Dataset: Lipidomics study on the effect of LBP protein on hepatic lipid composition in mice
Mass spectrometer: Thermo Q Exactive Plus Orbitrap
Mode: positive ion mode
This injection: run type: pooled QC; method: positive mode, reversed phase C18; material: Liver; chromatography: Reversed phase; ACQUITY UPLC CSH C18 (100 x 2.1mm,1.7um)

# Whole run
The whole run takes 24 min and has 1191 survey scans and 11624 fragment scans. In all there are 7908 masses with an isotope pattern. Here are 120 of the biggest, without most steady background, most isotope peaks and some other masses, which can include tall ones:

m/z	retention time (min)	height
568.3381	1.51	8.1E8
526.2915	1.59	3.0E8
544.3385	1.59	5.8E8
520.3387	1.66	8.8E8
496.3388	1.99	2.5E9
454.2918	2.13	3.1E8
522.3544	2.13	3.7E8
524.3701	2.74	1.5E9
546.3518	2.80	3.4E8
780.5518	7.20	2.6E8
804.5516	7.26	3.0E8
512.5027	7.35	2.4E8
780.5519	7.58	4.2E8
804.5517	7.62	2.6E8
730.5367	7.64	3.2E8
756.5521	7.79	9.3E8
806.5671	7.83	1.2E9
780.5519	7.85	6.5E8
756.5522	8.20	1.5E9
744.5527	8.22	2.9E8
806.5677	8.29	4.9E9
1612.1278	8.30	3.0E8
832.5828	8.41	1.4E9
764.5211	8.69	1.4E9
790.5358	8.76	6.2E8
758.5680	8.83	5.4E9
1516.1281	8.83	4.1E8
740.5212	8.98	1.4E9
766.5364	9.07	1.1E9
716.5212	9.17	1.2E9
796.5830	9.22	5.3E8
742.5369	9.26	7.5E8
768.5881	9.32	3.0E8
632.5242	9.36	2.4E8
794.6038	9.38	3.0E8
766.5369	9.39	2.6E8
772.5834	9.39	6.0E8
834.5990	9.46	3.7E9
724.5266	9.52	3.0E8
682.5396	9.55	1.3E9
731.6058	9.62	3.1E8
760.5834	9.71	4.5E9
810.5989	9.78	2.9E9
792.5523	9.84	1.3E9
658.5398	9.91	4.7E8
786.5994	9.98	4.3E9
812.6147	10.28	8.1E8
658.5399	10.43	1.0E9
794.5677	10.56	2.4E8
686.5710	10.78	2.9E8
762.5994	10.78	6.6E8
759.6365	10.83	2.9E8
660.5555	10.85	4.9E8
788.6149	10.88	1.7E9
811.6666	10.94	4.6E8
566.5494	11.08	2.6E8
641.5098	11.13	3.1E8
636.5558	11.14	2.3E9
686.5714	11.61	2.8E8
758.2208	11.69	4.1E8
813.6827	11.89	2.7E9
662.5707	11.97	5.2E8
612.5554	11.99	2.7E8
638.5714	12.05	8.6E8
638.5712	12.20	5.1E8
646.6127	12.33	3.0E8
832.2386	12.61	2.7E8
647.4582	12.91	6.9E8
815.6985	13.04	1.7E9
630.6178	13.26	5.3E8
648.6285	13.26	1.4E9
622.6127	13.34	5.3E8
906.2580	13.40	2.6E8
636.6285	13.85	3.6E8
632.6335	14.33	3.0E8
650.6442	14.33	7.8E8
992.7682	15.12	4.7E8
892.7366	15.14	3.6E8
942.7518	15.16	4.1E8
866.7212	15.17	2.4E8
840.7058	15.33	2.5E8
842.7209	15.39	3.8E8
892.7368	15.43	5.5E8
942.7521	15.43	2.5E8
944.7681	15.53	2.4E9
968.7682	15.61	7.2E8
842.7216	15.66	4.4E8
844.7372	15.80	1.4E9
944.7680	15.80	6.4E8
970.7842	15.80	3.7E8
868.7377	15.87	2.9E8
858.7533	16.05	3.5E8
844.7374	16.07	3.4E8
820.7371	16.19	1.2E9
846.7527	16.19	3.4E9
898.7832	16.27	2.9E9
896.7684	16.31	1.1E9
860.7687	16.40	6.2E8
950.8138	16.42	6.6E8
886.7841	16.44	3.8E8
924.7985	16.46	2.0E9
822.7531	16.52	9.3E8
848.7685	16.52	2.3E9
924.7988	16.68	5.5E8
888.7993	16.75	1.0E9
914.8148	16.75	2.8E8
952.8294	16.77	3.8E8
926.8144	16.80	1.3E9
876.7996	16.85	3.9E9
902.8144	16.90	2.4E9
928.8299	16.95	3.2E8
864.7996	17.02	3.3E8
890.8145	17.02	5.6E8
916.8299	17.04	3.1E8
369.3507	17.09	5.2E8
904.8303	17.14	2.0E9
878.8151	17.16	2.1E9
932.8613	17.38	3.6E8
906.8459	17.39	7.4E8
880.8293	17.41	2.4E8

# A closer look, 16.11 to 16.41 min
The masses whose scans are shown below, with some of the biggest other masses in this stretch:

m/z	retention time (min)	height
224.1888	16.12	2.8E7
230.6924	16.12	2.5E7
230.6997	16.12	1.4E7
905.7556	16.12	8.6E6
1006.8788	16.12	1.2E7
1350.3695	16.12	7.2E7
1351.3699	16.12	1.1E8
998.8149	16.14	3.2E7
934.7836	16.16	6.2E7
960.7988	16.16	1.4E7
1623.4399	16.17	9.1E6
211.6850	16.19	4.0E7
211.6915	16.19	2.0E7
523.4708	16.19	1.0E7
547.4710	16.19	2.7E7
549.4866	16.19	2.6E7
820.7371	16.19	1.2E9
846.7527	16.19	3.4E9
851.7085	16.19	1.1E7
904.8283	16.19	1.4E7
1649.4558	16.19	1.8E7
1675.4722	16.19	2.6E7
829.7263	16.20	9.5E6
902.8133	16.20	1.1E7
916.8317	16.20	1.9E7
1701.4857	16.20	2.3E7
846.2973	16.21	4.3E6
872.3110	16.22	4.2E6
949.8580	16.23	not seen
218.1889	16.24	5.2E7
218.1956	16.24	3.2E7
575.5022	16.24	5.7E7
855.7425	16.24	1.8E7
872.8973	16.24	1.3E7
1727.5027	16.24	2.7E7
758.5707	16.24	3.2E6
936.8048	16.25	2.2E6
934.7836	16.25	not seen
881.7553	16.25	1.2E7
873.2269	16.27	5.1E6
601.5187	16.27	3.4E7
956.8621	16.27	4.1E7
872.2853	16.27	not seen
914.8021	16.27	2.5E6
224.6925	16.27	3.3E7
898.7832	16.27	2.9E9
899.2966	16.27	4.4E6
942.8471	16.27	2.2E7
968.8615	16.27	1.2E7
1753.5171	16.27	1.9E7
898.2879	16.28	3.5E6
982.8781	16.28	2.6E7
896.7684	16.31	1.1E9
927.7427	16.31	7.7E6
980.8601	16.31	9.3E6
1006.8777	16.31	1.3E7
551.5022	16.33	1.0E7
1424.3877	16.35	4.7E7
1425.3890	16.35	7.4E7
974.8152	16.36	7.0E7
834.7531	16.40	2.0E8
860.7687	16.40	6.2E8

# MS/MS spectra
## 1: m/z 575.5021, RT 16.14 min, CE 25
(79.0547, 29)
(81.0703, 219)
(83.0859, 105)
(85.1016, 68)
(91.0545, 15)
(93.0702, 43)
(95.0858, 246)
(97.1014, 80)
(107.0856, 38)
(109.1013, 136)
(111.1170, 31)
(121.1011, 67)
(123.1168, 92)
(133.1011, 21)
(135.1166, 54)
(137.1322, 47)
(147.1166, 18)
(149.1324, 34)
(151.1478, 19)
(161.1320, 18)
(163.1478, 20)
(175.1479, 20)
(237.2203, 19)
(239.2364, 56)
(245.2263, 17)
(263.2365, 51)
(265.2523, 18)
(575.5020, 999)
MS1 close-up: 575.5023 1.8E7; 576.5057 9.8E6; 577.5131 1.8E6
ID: Composition C37H67O4+; not identified further. Class: Glycerolipids.
Annotated peaks:
- 79.0547 C6H7+
- 81.0703 C6H9+
- 83.0859 C6H11+
- 85.1016 C6H13+
- 91.0545 C7H7+
- 93.0702 C7H9+
- 95.0858 C7H11+
- 97.1014 C7H13+
- 107.0856 C8H11+
- 109.1013 C8H13+
- 111.1170 C8H15+
- 121.1011 C9H13+
- 123.1168 C9H15+
- 133.1011 C10H13+
- 135.1166 C10H15+
- 137.1322 C10H17+
- 147.1166 C11H15+
- 149.1324 C11H17+
- 151.1478 C11H19+
- 161.1320 C12H17+
- 163.1478 C12H19+
- 175.1479 C13H19+
- 239.2364 C16H31O+
- 245.2263 C18H29+
- 263.2365 C18H31O+
- 265.2523 C18H33O+
- 575.5020 precursor

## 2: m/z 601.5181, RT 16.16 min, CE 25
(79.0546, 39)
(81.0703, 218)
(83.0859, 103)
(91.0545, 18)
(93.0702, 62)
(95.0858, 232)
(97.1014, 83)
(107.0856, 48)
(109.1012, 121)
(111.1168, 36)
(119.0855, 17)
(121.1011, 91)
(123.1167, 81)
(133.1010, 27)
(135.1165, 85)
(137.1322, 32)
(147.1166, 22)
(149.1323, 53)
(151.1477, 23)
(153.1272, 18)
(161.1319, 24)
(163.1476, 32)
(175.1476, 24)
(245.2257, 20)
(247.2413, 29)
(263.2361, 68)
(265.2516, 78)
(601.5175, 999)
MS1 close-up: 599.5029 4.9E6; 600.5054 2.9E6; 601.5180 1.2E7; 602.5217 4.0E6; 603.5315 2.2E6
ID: C39H69O4+; most likely C39H70O5 as [M+H-H2O]+. No structure assigned. Class: Glycerolipids.
Annotated peaks:
- 79.0546 C6H7+
- 81.0703 C6H9+
- 83.0859 C6H11+
- 91.0545 C7H7+
- 93.0702 C7H9+
- 95.0858 C7H11+
- 97.1014 C7H13+
- 107.0856 C8H11+
- 109.1012 C8H13+
- 111.1168 C8H15+
- 119.0855 C9H11+
- 121.1011 C9H13+
- 123.1167 C9H15+
- 133.1010 C10H13+
- 135.1165 C10H15+
- 137.1322 C10H17+
- 147.1166 C11H15+
- 149.1323 C11H17+
- 151.1477 C11H19+
- 153.1272 C10H17O+
- 161.1319 C12H17+
- 163.1476 C12H19+
- 175.1476 C13H19+
- 601.5175 precursor

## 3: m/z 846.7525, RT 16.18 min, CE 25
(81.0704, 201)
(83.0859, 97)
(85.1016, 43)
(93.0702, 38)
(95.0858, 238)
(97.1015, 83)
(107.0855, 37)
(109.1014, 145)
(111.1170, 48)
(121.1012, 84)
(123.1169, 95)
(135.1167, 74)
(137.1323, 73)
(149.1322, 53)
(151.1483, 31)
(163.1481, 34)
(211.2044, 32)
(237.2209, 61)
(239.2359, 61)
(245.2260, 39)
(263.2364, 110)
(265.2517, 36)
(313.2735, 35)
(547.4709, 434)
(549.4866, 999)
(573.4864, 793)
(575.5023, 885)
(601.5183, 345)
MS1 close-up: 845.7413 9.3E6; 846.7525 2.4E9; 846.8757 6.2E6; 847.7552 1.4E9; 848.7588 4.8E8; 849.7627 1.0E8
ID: triacylglycerol; TG 50:3; C53H96O6; [M+NH4]+.
Annotated peaks:
- 81.0704 C6H9+
- 83.0859 C6H11+
- 85.1016 C6H13+
- 95.0858 C7H11+
- 97.1015 C7H13+
- 109.1014 C8H13+
- 111.1170 C8H15+
- 121.1012 C9H13+
- 123.1169 C9H15+
- 135.1167 C10H15+
- 137.1323 C10H17+
- 149.1322 C11H17+
- 237.2209 C16H29O+
- 263.2364 C18H31O+
- 547.4709 C35H63O4+
- 549.4866 C35H65O4+
- 575.5023 C37H67O4+
- 601.5183 C39H69O4+

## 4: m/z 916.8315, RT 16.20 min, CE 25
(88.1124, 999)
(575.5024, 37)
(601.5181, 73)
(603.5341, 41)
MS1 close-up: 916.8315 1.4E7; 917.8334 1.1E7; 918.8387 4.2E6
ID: Composition C58H110NO6+; not identified further. Class: Glycerolipids.
Annotated peaks:
- 601.5181 C39H69O4+
- 603.5341 C39H71O4+

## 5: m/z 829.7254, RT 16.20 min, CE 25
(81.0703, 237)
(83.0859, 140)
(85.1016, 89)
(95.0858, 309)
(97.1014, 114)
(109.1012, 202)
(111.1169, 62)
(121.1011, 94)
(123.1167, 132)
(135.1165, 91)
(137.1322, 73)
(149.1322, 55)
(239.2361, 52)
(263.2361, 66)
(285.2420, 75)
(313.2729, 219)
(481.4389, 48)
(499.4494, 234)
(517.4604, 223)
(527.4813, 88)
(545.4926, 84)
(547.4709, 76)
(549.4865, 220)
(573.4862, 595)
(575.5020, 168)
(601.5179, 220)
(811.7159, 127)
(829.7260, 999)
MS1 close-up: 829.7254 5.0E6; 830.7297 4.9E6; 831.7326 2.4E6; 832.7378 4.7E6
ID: Elutes with scan 3, and the two masses fit one molecule, C53H96O6, as [M+NH4]+ there and [M+H]+ here. That would make the ion C53H97O6+.
Annotated peaks:
- 81.0703 C6H9+
- 83.0859 C6H11+
- 85.1016 C6H13+
- 95.0858 C7H11+
- 97.1014 C7H13+
- 109.1012 C8H13+
- 111.1169 C8H15+
- 121.1011 C9H13+
- 123.1167 C9H15+
- 135.1165 C10H15+
- 137.1322 C10H17+
- 149.1322 C11H17+
- 285.2420 C17H33O3+
- 517.4604 C34H61O3+
- 527.4813 C36H63O2+
- 545.4926 C36H65O3+
- 547.4709 C35H63O4+
- 601.5179 C39H69O4+
- 811.7159 C53H95O5+
- 829.7260 precursor

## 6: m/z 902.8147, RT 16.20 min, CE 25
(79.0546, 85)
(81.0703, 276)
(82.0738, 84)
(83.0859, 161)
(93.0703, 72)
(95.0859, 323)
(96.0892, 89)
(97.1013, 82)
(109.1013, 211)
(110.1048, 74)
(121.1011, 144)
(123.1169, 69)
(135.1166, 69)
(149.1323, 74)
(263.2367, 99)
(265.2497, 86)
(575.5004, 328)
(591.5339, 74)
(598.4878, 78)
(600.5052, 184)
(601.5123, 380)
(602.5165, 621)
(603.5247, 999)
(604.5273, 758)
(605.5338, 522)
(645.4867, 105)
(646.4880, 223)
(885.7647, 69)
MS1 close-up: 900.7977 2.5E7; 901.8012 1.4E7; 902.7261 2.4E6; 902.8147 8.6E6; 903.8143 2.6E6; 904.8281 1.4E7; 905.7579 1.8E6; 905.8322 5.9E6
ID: Composition C57H108NO6+; not identified further. Class: Glycerolipids.
Annotated peaks:
- 79.0546 C6H7+
- 81.0703 C6H9+
- 83.0859 C6H11+
- 93.0703 C7H9+
- 95.0859 C7H11+
- 97.1013 C7H13+
- 109.1013 C8H13+
- 121.1011 C9H13+
- 123.1169 C9H15+
- 135.1166 C10H15+
- 149.1323 C11H17+
- 263.2367 C18H31O+
- 591.5339 C38H71O4+
- 602.5165 C38H68NO4+
- 603.5247 C38H69NO4+•

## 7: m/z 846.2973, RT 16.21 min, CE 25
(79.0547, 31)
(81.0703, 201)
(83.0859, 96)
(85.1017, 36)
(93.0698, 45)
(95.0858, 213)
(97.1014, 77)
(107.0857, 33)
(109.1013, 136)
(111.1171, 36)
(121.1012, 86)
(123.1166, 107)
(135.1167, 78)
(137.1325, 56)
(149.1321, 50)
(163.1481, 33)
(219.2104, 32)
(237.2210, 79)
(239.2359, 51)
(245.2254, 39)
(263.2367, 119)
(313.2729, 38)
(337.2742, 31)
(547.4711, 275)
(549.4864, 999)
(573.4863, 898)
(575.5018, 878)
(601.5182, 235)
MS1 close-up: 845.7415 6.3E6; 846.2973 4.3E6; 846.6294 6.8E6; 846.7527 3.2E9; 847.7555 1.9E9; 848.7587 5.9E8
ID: Small ions: 137.1325 C10H17+, 135.1167 C10H15+, 123.1166 C9H15+, 121.1012 C9H13+, 109.1013 C8H13+, 97.1014 C7H13+, 95.0858 C7H11+, 83.0859 C6H11+, 81.0703 C6H9+. Formula: undetermined. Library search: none. The spectrum may be mixed.

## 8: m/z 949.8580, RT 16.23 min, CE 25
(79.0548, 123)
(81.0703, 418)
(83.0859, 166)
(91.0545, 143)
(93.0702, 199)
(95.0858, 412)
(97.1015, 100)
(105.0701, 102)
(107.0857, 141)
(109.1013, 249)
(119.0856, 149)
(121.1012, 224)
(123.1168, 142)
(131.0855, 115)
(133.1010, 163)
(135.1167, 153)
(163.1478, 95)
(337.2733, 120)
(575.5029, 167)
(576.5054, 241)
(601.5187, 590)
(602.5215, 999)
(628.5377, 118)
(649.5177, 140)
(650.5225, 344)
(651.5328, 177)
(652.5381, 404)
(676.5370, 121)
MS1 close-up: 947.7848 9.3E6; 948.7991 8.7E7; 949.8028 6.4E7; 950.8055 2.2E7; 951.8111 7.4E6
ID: Small ions: 163.1478 C12H19+, 135.1167 C10H15+, 133.1010 C10H13+, 131.0855 C10H11+, 123.1168 C9H15+, 121.1012 C9H13+, 119.0856 C9H11+, 109.1013 C8H13+, 107.0857 C8H11+, 105.0701 C8H9+, 97.1015 C7H13+, 95.0858 C7H11+, 93.0702 C7H9+, 91.0545 C7H7+, 83.0859 C6H11+, 81.0703 C6H9+, 79.0548 C6H7+. Formula: undetermined. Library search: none.

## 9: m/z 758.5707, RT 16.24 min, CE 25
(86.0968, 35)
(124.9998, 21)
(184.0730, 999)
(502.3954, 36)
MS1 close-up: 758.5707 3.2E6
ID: Lipid: PC 34:2 (C42H80NO8P, [M+H]+).
Annotated peaks:
- 184.0730 C5H15NO4P+

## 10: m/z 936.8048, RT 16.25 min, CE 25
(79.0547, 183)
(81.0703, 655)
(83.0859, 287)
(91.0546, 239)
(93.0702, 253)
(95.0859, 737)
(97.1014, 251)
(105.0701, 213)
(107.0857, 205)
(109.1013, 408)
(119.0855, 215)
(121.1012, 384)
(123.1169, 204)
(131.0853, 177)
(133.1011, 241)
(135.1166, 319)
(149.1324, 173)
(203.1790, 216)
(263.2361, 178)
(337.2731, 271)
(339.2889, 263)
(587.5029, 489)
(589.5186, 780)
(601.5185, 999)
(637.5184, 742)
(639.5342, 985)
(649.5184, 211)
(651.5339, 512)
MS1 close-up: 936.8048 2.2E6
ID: Lipid: TG 57:7 (C60H102O6, [M+NH4]+). Sum composition; the individual chains are not resolved.
Annotated peaks:
- 79.0547 C6H7+
- 81.0703 C6H9+
- 83.0859 C6H11+
- 91.0546 C7H7+
- 93.0702 C7H9+
- 95.0859 C7H11+
- 97.1014 C7H13+
- 105.0701 C8H9+
- 107.0857 C8H11+
- 109.1013 C8H13+
- 119.0855 C9H11+
- 121.1012 C9H13+
- 123.1169 C9H15+
- 131.0853 C10H11+
- 133.1011 C10H13+
- 135.1166 C10H15+
- 149.1324 C11H17+
- 203.1790 C15H23+
- 337.2731 C21H37O3+
- 339.2889 C21H39O3+
- 587.5029 C38H67O4+
- 589.5186 C38H69O4+
- 601.5185 C39H69O4+
- 637.5184 C42H69O4+
- 639.5342 C42H71O4+
- 649.5184 C43H69O4+
- 651.5339 C43H71O4+

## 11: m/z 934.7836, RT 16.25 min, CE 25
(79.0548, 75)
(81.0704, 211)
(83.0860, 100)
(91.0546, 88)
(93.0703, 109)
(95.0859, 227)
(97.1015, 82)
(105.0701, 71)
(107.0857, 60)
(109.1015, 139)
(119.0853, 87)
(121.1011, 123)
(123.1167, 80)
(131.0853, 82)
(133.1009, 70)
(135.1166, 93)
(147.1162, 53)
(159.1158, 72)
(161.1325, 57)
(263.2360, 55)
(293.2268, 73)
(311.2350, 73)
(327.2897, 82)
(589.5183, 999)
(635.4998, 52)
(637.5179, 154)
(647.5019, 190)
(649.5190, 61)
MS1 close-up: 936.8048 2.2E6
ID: Level 3: TG 57:8 | C60H100O6 | [M+NH4]+.
Annotated peaks:
- 79.0548 C6H7+
- 81.0704 C6H9+
- 83.0860 C6H11+
- 91.0546 C7H7+
- 93.0703 C7H9+
- 95.0859 C7H11+
- 97.1015 C7H13+
- 105.0701 C8H9+
- 107.0857 C8H11+
- 109.1015 C8H13+
- 119.0853 C9H11+
- 121.1011 C9H13+
- 123.1167 C9H15+
- 131.0853 C10H11+
- 133.1009 C10H13+
- 135.1166 C10H15+
- 147.1162 C11H15+
- 161.1325 C12H17+
- 293.2268 C22H29+
- 327.2897 C20H39O3+
- 589.5183 C38H69O4+
- 637.5179 C42H69O4+
- 647.5019 C43H67O4+
- 649.5190 C43H69O4+

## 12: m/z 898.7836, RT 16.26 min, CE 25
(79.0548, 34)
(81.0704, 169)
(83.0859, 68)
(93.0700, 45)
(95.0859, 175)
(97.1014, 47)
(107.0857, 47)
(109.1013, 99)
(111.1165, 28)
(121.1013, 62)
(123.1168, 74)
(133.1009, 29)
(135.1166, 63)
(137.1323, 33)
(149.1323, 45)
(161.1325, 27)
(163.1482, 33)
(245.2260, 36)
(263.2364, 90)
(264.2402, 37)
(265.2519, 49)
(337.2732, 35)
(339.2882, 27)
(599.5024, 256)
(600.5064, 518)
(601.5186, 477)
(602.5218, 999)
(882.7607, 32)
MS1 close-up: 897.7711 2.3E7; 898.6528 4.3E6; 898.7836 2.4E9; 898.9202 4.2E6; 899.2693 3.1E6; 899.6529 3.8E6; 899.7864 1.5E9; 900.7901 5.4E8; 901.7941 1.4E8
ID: Level 3: TG 54:5 | C57H100O6 | [M+NH4]+.
Annotated peaks:
- 81.0704 C6H9+
- 83.0859 C6H11+
- 93.0700 C7H9+
- 95.0859 C7H11+
- 97.1014 C7H13+
- 107.0857 C8H11+
- 109.1013 C8H13+
- 121.1013 C9H13+
- 123.1168 C9H15+
- 135.1166 C10H15+
- 149.1323 C11H17+
- 263.2364 C18H31O+
- 599.5024 C39H67O4+
- 601.5186 C39H69O4+

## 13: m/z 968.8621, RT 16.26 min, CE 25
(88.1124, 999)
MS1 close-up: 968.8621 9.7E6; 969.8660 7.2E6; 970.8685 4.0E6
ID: Tentative composition C62H114NO6+. Class: Glycerolipids.

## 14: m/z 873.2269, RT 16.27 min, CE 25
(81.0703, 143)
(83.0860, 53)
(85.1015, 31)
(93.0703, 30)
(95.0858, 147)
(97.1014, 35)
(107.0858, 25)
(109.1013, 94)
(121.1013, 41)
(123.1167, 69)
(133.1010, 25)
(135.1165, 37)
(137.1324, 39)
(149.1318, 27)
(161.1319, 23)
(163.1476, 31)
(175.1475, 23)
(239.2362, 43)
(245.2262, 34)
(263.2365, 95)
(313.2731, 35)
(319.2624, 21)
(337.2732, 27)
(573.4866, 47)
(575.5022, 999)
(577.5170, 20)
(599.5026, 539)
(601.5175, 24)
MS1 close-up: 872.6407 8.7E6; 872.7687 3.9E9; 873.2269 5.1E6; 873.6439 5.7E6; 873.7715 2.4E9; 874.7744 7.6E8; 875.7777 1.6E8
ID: Small ions: 123.1167 C9H15+, 109.1013 C8H13+, 95.0858 C7H11+, 83.0860 C6H11+, 81.0703 C6H9+. Formula: undetermined. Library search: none. The spectrum may be mixed.

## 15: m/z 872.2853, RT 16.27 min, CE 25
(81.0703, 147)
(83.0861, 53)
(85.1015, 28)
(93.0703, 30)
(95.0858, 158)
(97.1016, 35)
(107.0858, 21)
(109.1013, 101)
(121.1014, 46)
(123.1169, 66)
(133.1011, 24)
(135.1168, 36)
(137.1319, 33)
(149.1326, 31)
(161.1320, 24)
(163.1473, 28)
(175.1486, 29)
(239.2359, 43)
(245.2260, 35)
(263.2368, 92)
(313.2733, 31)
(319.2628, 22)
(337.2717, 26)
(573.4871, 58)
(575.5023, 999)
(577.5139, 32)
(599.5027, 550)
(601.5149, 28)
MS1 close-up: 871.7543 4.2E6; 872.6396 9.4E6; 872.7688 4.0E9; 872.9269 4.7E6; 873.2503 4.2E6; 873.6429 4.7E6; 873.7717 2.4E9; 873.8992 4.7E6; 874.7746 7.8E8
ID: Small ions: 123.1169 C9H15+, 109.1013 C8H13+, 95.0858 C7H11+, 83.0861 C6H11+, 81.0703 C6H9+. Formula: undetermined. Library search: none.

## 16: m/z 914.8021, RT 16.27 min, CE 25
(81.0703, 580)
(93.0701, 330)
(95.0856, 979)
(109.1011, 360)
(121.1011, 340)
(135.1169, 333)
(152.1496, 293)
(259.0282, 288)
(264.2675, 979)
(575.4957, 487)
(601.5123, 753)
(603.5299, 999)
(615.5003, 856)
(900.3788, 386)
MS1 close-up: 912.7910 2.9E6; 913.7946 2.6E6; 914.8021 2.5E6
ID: Tentative composition C58H106NO6+. What was isolated is the M+2 isotope of that ion.

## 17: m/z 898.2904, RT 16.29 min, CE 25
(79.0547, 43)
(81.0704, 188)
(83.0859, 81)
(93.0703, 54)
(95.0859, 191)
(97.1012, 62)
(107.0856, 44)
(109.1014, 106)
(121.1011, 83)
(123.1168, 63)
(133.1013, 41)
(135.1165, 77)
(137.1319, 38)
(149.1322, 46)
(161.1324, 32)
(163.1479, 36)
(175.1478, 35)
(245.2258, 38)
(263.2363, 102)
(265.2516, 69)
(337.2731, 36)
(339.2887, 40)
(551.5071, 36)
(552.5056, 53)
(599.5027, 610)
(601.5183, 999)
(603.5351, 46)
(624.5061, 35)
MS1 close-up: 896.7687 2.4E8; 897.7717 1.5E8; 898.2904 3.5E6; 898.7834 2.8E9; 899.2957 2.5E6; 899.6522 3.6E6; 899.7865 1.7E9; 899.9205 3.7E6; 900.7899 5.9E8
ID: Small ions: 135.1165 C10H15+, 123.1168 C9H15+, 121.1011 C9H13+, 109.1014 C8H13+, 97.1012 C7H13+, 95.0859 C7H11+, 93.0703 C7H9+, 83.0859 C6H11+, 81.0704 C6H9+. Formula: undetermined. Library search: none. The spectrum may be mixed.

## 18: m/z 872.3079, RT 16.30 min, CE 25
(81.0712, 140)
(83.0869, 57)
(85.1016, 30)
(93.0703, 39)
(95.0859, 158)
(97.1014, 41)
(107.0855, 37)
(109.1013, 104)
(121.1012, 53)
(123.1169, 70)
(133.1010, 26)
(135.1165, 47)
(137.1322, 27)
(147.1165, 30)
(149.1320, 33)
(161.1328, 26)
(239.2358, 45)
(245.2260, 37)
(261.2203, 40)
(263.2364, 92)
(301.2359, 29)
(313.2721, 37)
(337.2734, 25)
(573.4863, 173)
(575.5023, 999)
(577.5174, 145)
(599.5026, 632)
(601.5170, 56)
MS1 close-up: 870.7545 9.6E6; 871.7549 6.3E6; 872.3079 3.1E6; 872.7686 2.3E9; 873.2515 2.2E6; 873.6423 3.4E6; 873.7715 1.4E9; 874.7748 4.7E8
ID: Small ions: 123.1169 C9H15+, 121.1012 C9H13+, 109.1013 C8H13+, 95.0859 C7H11+. Formula: undetermined. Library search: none. The spectrum may be mixed.

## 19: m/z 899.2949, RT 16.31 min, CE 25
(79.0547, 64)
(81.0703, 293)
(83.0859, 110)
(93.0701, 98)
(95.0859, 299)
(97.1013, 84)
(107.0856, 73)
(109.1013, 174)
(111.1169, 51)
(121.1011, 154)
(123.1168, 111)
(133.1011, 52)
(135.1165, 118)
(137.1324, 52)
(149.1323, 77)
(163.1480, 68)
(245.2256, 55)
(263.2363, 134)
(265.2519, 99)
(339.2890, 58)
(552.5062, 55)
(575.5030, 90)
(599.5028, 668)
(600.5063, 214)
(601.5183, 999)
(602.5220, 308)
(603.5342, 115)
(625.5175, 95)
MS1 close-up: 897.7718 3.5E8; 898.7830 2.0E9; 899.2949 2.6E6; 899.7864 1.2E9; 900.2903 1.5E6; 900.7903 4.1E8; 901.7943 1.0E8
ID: Small ions: 163.1480 C12H19+, 149.1323 C11H17+, 137.1324 C10H17+, 135.1165 C10H15+, 133.1011 C10H13+, 123.1168 C9H15+, 121.1011 C9H13+, 111.1169 C8H15+, 109.1013 C8H13+, 107.0856 C8H11+, 97.1013 C7H13+, 95.0859 C7H11+, 93.0701 C7H9+, 83.0859 C6H11+, 81.0703 C6H9+, 79.0547 C6H7+. Formula: undetermined. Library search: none. The spectrum may be mixed.

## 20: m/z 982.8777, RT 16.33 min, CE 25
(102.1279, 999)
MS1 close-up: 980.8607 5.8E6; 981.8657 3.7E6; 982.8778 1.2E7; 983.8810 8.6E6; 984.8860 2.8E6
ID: Tentative composition C63H116NO6+.

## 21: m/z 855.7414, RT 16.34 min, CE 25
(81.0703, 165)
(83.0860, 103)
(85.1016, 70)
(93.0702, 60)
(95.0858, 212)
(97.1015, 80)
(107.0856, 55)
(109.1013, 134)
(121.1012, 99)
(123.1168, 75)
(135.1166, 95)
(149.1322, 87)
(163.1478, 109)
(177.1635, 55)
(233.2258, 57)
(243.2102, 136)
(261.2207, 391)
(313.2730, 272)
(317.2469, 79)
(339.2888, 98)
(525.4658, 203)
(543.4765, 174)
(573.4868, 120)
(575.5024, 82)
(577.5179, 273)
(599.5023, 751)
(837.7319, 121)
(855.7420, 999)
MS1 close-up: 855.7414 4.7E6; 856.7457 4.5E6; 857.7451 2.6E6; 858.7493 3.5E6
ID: C55H99O6+; most likely C55H98O6 as [M+H]+. No structure assigned. Class: Glycerolipids.
Annotated peaks:
- 81.0703 C6H9+
- 83.0860 C6H11+
- 85.1016 C6H13+
- 93.0702 C7H9+
- 95.0858 C7H11+
- 97.1015 C7H13+
- 107.0856 C8H11+
- 109.1013 C8H13+
- 121.1012 C9H13+
- 123.1168 C9H15+
- 135.1166 C10H15+
- 149.1322 C11H17+
- 163.1478 C12H19+
- 177.1635 C13H21+
- 243.2102 C18H27+
- 313.2730 C19H37O3+
- 317.2469 C21H33O2+
- 339.2888 C21H39O3+
- 525.4658 C36H61O2+
- 543.4765 C36H63O3+
- 573.4868 C37H65O4+
- 575.5024 C37H67O4+
- 577.5179 C37H69O4+
- 599.5023 C39H67O4+
- 837.7319 C55H97O5+
- 855.7420 precursor

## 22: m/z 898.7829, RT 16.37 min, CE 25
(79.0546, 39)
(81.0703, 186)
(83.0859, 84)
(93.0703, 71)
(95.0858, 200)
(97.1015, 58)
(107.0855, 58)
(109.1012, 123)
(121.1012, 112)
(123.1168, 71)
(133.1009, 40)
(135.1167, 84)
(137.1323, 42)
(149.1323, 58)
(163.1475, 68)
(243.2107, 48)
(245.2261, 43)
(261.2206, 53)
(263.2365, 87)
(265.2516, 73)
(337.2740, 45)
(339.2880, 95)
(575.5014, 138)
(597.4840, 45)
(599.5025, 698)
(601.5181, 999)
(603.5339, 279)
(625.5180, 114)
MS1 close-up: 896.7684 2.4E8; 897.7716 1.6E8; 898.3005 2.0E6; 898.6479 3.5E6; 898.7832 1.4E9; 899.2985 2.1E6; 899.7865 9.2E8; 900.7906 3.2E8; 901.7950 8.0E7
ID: triacylglycerol; TG 54:5; C57H100O6; [M+NH4]+. Sum composition; the individual chains are not resolved.
Annotated peaks:
- 81.0703 C6H9+
- 83.0859 C6H11+
- 93.0703 C7H9+
- 95.0858 C7H11+
- 97.1015 C7H13+
- 107.0855 C8H11+
- 109.1012 C8H13+
- 121.1012 C9H13+
- 123.1168 C9H15+
- 135.1167 C10H15+
- 137.1323 C10H17+
- 149.1323 C11H17+
- 163.1475 C12H19+
- 243.2107 C18H27+
- 245.2261 C18H29+
- 263.2365 C18H31O+
- 337.2740 C21H37O3+
- 599.5025 C39H67O4+
- 601.5181 C39H69O4+
- 603.5339 C39H71O4+
- 625.5180 C41H69O4+

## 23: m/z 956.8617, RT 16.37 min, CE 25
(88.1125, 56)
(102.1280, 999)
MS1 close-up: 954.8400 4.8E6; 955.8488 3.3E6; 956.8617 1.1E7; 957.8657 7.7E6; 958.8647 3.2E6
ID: Tentative composition C61H114NO6+.

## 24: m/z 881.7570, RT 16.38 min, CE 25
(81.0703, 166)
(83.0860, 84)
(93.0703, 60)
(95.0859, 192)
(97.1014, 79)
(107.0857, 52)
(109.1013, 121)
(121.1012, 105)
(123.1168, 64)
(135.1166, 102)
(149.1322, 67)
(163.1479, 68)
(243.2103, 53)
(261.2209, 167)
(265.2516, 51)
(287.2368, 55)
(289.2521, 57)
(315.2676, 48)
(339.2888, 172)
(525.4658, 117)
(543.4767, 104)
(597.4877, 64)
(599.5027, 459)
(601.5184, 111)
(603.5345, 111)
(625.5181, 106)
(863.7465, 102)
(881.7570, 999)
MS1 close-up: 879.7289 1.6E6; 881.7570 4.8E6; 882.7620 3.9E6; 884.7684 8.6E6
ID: Elutes with scan 12, and the two masses fit one molecule, C57H100O6, as [M+NH4]+ there and [M+H]+ here. The ion is then C57H101O6+.
Annotated peaks:
- 81.0703 C6H9+
- 83.0860 C6H11+
- 93.0703 C7H9+
- 95.0859 C7H11+
- 97.1014 C7H13+
- 107.0857 C8H11+
- 109.1013 C8H13+
- 121.1012 C9H13+
- 123.1168 C9H15+
- 135.1166 C10H15+
- 149.1322 C11H17+
- 163.1479 C12H19+
- 243.2103 C18H27+
- 261.2209 C18H29O+
- 287.2368 C20H31O+
- 289.2521 C20H33O+
- 315.2676 C22H35O+
- 339.2888 C21H39O3+
- 525.4658 C36H61O2+
- 543.4767 C36H63O3+
- 597.4877 C39H65O4+
- 599.5027 C39H67O4+
- 601.5184 C39H69O4+
- 603.5345 C39H71O4+
- 625.5181 C41H69O4+
- 881.7570 precursor

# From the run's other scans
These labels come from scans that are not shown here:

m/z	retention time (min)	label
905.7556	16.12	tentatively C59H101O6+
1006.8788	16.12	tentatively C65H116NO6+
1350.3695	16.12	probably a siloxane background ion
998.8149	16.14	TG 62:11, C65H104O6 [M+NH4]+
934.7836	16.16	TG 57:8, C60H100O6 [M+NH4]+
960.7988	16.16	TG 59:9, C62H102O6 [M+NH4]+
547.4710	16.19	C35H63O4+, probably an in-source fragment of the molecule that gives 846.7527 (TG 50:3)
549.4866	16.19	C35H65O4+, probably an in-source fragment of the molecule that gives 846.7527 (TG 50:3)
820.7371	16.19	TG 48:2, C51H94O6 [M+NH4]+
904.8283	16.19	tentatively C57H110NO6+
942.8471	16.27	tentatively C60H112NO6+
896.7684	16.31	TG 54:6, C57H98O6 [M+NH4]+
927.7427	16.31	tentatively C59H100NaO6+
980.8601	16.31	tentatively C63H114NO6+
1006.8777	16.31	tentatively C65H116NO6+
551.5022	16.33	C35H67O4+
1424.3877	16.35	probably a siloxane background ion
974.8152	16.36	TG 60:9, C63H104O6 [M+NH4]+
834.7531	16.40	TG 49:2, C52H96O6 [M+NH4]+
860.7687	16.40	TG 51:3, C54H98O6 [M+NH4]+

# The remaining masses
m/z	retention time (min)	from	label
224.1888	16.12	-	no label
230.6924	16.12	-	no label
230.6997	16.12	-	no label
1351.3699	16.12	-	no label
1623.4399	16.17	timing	probably [2M+NH4]+ of the molecule that gives 820.7371 (TG 48:2)
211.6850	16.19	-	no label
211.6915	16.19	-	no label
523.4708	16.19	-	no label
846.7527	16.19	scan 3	TG 50:3, C53H96O6 [M+NH4]+
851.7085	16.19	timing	probably [M+Na]+ of the molecule that gives 846.7527 (TG 50:3)
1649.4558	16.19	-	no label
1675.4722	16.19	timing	probably [2M+NH4]+ of the molecule that gives 846.7527 (TG 50:3)
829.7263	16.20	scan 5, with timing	probably [M+H]+ of the molecule that gives 846.7527 (TG 50:3)
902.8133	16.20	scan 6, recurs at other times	C57H108NO6+ (perhaps background, or a peak's tail)
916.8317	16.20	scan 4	C58H110NO6+
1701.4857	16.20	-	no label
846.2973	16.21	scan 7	no label
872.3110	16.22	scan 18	no label
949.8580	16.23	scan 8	no label
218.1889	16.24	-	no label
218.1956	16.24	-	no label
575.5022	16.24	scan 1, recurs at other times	C37H67O4+ (perhaps background, or a peak's tail)
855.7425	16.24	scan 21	probably C55H98O6 [M+H]+
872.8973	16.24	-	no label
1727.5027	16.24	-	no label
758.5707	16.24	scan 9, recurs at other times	PC 34:2, C42H80NO8P [M+H]+ (perhaps background, or a peak's tail)
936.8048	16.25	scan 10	TG 57:7, C60H102O6 [M+NH4]+
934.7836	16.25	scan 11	TG 57:8, C60H100O6 [M+NH4]+ (not in the survey scan, so doubtful)
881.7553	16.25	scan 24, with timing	probably [M+H]+ of the molecule that gives 898.7832 (TG 54:5)
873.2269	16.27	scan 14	no label
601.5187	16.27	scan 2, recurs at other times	probably C39H70O5 [M+H-H2O]+ (perhaps background, or a peak's tail)
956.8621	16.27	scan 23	tentatively C61H114NO6+
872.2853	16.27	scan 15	no label
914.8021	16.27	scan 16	perhaps an isotope peak of C58H106NO6+
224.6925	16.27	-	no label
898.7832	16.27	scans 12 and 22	TG 54:5, C57H100O6 [M+NH4]+
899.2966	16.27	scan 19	no label
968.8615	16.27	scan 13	tentatively C62H114NO6+
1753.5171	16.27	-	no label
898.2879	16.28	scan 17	no label
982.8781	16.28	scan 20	tentatively C63H116NO6+
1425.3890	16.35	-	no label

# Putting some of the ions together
- At 16.19 min, 6 masses probably come from one molecule, TG 50:3 (C53H96O6): 846.7527 [M+NH4]+, 829.7263 [M+H]+, 851.7085 [M+Na]+, 1675.4722 [2M+NH4]+, 547.4710 fragment and 549.4866 fragment.
- At 16.19 min, 2 masses probably come from one molecule, TG 48:2 (C51H94O6): 820.7371 [M+NH4]+ and 1623.4399 [2M+NH4]+.
- At 16.27 min, 2 masses probably come from one molecule, TG 54:5 (C57H100O6): 898.7832 [M+NH4]+ and 881.7553 [M+H]+.